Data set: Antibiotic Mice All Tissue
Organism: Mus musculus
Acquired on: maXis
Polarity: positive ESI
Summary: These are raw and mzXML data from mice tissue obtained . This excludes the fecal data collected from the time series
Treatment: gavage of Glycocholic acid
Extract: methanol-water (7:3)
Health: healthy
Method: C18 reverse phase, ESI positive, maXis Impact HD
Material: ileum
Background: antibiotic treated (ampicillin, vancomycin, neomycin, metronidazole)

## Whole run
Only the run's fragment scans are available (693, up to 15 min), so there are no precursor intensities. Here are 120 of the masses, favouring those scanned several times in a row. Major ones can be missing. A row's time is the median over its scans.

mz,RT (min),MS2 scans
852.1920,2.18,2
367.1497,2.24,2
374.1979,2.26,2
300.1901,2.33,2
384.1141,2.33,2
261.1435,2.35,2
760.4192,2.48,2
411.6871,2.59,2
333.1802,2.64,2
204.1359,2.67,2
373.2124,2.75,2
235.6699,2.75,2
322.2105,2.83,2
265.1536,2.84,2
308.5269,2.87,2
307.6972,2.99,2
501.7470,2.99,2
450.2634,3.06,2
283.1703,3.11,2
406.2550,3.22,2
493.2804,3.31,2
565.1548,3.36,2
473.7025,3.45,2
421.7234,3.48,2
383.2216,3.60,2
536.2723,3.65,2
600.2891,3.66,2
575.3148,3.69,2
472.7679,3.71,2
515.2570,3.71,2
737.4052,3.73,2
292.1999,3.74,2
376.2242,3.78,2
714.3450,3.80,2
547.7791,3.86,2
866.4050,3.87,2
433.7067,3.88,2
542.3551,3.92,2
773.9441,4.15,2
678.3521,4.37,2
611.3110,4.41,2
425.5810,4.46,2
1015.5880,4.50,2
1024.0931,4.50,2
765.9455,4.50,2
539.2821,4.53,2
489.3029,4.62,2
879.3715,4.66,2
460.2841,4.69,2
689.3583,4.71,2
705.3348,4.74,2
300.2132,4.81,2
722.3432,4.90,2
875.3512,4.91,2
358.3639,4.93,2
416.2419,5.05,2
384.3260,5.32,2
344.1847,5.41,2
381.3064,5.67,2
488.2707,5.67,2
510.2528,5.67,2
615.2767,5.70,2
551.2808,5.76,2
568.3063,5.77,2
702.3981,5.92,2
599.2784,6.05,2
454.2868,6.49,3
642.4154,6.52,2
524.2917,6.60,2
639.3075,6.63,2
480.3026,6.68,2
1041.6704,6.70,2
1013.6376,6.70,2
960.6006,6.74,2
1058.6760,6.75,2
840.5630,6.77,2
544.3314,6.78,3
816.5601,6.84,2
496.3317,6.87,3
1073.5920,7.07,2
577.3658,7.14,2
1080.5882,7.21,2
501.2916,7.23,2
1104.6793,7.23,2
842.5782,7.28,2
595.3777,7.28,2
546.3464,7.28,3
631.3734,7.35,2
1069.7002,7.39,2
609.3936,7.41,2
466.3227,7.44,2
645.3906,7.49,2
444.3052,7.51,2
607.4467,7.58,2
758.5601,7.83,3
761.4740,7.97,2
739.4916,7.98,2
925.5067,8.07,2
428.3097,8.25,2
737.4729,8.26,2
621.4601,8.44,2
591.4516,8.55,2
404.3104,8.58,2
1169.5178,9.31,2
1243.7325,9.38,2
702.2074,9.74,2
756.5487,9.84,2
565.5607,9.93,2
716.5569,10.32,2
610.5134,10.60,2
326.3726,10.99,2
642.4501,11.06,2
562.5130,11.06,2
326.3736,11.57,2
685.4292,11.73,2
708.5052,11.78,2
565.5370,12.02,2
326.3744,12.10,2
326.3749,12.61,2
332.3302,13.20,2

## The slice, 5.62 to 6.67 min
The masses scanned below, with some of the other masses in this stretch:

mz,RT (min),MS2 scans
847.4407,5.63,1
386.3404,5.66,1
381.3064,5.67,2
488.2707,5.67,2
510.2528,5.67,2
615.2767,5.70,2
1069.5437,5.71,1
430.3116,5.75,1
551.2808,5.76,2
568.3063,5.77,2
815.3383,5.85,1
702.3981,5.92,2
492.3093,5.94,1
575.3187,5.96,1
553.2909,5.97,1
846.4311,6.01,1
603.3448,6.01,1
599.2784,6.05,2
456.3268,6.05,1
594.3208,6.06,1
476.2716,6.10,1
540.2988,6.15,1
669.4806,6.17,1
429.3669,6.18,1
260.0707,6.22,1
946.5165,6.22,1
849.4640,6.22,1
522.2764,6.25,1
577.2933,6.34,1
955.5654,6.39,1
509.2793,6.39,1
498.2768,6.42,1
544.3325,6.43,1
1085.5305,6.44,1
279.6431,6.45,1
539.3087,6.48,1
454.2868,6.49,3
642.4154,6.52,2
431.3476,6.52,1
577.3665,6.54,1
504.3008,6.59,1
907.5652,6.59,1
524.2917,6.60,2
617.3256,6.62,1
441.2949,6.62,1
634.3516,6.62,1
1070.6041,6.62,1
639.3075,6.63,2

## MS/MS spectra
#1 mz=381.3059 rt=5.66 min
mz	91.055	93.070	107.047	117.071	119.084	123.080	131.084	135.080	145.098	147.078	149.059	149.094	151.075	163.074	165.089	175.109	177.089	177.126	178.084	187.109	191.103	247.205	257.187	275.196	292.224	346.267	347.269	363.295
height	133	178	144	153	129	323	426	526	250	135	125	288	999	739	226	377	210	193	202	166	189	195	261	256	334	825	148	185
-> Mass differences fit H2O to 363.295, H2O + NH3 to 346.267. Small ions: 117.071 C9H9+, 93.070 C7H9+, 91.055 C7H7+.

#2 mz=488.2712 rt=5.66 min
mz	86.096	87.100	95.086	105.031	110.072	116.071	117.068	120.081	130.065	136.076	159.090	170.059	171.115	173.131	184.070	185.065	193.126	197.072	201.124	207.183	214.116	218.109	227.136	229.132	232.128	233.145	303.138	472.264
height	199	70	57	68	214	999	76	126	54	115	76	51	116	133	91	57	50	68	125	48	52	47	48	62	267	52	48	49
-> Best ion formula, uncertain: C26H38N3O6+. This scan alone may not settle the call.
Fragment ions:
232.128: C9H18N3O4+
229.132: C14H17N2O+
201.124: C9H17N2O3+
197.072: C12H9N2O+
173.131: C13H17+
171.115: C13H15+
170.059: C11H8NO+
136.076: C8H10NO+
130.065: C9H8N+
116.071: C5H10NO2+
95.086: C7H11+
86.096: C5H12N+

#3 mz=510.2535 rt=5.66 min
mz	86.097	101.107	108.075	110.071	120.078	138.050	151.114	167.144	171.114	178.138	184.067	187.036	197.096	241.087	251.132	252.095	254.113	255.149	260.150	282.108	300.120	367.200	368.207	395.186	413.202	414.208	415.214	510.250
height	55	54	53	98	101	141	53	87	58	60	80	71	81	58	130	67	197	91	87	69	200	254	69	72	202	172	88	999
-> Small ions: 167.144 C11H19O+, 101.107 C5H13N2+, 86.097 C5H12N+.

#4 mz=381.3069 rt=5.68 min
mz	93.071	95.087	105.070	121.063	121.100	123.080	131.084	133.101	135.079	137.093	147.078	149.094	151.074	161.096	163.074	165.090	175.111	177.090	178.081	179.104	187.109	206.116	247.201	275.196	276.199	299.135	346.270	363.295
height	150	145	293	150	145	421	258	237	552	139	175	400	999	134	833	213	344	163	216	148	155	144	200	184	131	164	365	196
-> Mass differences fit H2O to 363.295, H2O + NH3 to 346.270. Small ions: 133.101 C10H13+, 121.100 C9H13+, 105.070 C8H9+.

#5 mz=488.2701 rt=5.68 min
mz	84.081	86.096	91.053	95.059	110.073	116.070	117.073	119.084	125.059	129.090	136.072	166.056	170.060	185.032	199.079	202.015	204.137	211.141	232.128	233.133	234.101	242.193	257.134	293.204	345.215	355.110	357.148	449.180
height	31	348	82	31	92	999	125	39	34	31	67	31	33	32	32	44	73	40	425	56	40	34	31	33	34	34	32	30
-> Small ions: 116.070 C5H10NO2+, 86.096 C5H12N+.

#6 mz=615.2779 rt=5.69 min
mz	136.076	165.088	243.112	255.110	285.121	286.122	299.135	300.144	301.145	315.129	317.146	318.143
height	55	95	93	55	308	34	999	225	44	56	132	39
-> Best ion formula, uncertain: C34H39N4O7+.
Fragment ions:
315.129: C12H19N4O6+
300.144: C14H22NO6+
299.135: C12H19N4O5+
285.121: C16H17N2O3+
243.112: C14H15N2O2+
165.088: C5H13N2O4+
136.076: C8H10NO+

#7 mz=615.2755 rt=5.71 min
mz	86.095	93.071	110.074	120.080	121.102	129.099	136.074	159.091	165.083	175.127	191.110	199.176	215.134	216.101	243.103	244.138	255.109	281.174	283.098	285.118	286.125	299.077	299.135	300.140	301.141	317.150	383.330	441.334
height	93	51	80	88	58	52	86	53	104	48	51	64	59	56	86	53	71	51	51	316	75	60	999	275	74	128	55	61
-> Small ions: 121.102 C9H13+, 93.071 C7H9+, 86.095 C5H12N+.

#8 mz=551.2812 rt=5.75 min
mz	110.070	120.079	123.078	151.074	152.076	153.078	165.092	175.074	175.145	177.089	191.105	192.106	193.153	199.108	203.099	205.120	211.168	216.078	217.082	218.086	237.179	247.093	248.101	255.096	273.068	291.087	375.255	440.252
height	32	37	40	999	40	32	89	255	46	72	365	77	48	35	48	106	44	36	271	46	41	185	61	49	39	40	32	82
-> Best ion formula, uncertain: C29H43O10+. Another ion of the same compound would help confirm this.
Fragment ions:
211.168: C13H23O2+
191.105: C12H15O2+
177.089: C11H13O2+
165.092: C10H13O2+
151.074: C9H11O2+

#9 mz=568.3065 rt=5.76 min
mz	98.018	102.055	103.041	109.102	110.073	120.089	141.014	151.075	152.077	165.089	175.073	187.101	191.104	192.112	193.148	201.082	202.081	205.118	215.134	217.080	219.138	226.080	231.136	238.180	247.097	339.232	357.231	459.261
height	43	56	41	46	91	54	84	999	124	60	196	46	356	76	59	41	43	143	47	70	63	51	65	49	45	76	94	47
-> Best ion formula, uncertain: C29H46NO10+. This scan alone may not settle the call.
Fragment ions:
339.232: C23H31O2+
247.097: C14H15O4+
238.180: C14H24NO2+
231.136: C15H19O2+
219.138: C14H19O2+
151.075: C9H11O2+
109.102: C8H13+

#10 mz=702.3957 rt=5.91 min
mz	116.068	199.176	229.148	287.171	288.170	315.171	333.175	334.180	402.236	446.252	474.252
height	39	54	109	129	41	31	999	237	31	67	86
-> No annotation.

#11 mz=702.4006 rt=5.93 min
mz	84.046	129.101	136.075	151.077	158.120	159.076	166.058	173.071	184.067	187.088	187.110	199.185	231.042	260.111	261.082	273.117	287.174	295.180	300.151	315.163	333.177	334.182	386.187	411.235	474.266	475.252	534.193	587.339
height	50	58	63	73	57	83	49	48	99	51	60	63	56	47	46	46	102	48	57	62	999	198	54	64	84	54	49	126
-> Small ions: 159.076 C6H11N2O3+. Candidate ion formulas, none certain: C40H53FN5O5+, score 0.12.

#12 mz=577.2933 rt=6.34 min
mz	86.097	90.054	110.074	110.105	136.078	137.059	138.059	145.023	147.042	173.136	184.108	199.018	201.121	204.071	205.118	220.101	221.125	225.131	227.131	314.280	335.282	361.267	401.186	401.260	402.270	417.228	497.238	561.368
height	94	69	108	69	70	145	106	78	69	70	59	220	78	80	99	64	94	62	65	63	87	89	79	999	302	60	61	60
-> Ion formula C29H46NaO10+; adduct and structure open. Another ion of the same compound would help confirm this. Much of the strong signal is not assigned to this ion.

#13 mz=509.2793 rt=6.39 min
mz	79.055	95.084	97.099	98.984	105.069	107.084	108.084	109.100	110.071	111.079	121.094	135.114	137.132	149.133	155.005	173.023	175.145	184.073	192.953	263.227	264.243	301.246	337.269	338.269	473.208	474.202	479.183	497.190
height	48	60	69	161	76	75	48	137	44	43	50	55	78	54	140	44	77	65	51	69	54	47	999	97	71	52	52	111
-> Small ions: 149.133 C11H17+, 137.132 C10H17+.

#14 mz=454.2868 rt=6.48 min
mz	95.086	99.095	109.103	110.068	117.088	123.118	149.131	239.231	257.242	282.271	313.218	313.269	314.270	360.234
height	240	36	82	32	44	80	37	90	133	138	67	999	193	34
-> Mass differences fit C2H8NO4P to 313.269. Small ions: 95.086 C7H11+.

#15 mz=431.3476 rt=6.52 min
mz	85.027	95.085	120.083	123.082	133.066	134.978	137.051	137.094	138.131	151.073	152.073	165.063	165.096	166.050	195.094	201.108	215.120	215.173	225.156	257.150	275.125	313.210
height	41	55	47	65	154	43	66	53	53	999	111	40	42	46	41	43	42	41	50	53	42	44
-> Best ion formula, uncertain: C28H47O3+. This scan alone may not settle the call. Much of the strong signal is not assigned to this ion.

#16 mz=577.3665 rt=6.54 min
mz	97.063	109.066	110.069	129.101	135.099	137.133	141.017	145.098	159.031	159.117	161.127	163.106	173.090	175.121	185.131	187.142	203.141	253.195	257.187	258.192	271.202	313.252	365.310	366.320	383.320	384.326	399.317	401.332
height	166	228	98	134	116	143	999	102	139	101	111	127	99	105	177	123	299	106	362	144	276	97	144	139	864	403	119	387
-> Mass differences fit C6H8O6 to 401.332. Small ions: 163.106 C6H15N2O3+, 159.117 C12H15+, 137.133 C10H17+, 109.066 C7H9O+.

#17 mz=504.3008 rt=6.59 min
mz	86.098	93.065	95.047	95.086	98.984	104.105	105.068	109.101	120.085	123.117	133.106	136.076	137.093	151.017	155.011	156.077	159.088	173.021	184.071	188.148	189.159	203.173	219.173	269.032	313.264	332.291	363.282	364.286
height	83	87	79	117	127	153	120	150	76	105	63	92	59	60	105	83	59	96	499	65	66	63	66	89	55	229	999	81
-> Mass differences fit C2H8NO4P to 363.282. Small ions: 123.117 C9H15+, 109.101 C8H13+, 95.086 C7H11+.

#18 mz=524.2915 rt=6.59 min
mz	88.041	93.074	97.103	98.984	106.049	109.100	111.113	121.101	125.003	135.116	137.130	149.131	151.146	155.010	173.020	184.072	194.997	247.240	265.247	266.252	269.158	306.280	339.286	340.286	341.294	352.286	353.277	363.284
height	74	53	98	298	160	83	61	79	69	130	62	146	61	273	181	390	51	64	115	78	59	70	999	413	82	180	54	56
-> Small ions: 121.101 C9H13+, 106.049 C3H8NO3+.

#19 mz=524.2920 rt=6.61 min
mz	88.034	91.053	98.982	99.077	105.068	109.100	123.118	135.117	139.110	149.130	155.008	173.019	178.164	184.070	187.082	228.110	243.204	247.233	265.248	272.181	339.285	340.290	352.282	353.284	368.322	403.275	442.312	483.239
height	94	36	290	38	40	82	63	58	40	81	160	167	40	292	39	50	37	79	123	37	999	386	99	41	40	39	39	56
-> Small ions: 135.117 C10H15+, 123.118 C9H15+, 109.100 C8H13+.

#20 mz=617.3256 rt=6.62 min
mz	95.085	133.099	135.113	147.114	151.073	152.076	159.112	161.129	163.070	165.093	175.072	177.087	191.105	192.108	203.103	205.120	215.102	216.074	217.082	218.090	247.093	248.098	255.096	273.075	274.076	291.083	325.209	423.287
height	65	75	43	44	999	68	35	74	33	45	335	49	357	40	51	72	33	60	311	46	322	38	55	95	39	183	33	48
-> Best ion formula, uncertain: C34H49O10+. This scan alone may not settle the call. Much of the strong signal is not assigned to this ion.

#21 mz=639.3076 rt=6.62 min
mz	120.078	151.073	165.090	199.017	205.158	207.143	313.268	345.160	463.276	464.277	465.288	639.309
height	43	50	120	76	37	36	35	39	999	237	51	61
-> C34H48NaO10+; most likely C34H48O10 as [M+Na]+. No structure assigned. Much of the strong signal is not assigned to this ion.

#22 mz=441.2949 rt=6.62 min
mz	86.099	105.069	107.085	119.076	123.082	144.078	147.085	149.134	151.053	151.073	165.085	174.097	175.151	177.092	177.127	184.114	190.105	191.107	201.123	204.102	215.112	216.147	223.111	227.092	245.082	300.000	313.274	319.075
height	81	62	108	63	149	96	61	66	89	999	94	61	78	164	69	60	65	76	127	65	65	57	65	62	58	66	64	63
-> Small ions: 107.085 C8H11+.

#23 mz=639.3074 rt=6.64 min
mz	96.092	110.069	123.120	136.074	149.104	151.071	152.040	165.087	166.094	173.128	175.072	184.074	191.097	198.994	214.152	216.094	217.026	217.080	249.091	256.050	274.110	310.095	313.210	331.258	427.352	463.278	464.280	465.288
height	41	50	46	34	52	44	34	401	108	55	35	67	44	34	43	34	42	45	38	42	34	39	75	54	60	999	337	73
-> Best ion formula, uncertain: C34H48NaO10+. This scan alone may not settle the call.
Fragment ions:
463.278: C28H40NaO4+
331.258: C20H36NaO2+
165.087: C8H14NaO2+

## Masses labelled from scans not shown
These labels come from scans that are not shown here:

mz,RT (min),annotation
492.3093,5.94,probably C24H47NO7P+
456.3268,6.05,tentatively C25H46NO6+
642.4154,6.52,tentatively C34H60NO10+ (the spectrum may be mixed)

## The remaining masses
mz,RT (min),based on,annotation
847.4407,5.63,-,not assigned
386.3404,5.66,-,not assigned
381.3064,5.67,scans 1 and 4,not assigned
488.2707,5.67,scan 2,tentatively C26H38N3O6+
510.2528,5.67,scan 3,not assigned
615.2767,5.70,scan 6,tentatively C34H39N4O7+
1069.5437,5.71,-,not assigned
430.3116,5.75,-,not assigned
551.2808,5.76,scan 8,tentatively C29H43O10+
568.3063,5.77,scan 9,tentatively C29H46NO10+
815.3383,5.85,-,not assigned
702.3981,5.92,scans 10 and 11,not assigned
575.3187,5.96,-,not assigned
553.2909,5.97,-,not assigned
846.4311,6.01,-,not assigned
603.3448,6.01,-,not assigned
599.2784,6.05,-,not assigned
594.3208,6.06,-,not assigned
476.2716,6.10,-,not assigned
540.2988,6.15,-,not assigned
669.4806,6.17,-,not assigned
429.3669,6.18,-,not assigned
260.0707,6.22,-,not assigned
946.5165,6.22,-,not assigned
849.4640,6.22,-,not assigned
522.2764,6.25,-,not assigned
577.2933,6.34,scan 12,probably C29H46NaO10+ (the spectrum may be mixed)
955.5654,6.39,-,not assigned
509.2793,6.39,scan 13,not assigned
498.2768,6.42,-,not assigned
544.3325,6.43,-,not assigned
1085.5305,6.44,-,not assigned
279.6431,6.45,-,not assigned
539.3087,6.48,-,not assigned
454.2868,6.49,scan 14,not assigned
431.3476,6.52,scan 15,tentatively C28H47O3+ (the spectrum may be mixed)
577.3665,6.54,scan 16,not assigned
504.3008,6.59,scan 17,not assigned
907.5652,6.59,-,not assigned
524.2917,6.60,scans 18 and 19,not assigned
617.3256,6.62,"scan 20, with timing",probably [M+H]+ of the molecule that gives 639.3075 (C34H48O10)
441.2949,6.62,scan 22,not assigned
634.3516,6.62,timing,probably [M+NH4]+ of the molecule that gives 639.3075 (C34H48O10)
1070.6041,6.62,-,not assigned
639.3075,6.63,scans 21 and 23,probably C34H48O10 [M+Na]+ (the spectrum may be mixed)

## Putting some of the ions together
- At 6.63 min, 3 masses probably come from one molecule, C34H48O10: 639.3075 [M+Na]+, 617.3256 [M+H]+ and 634.3516 [M+NH4]+.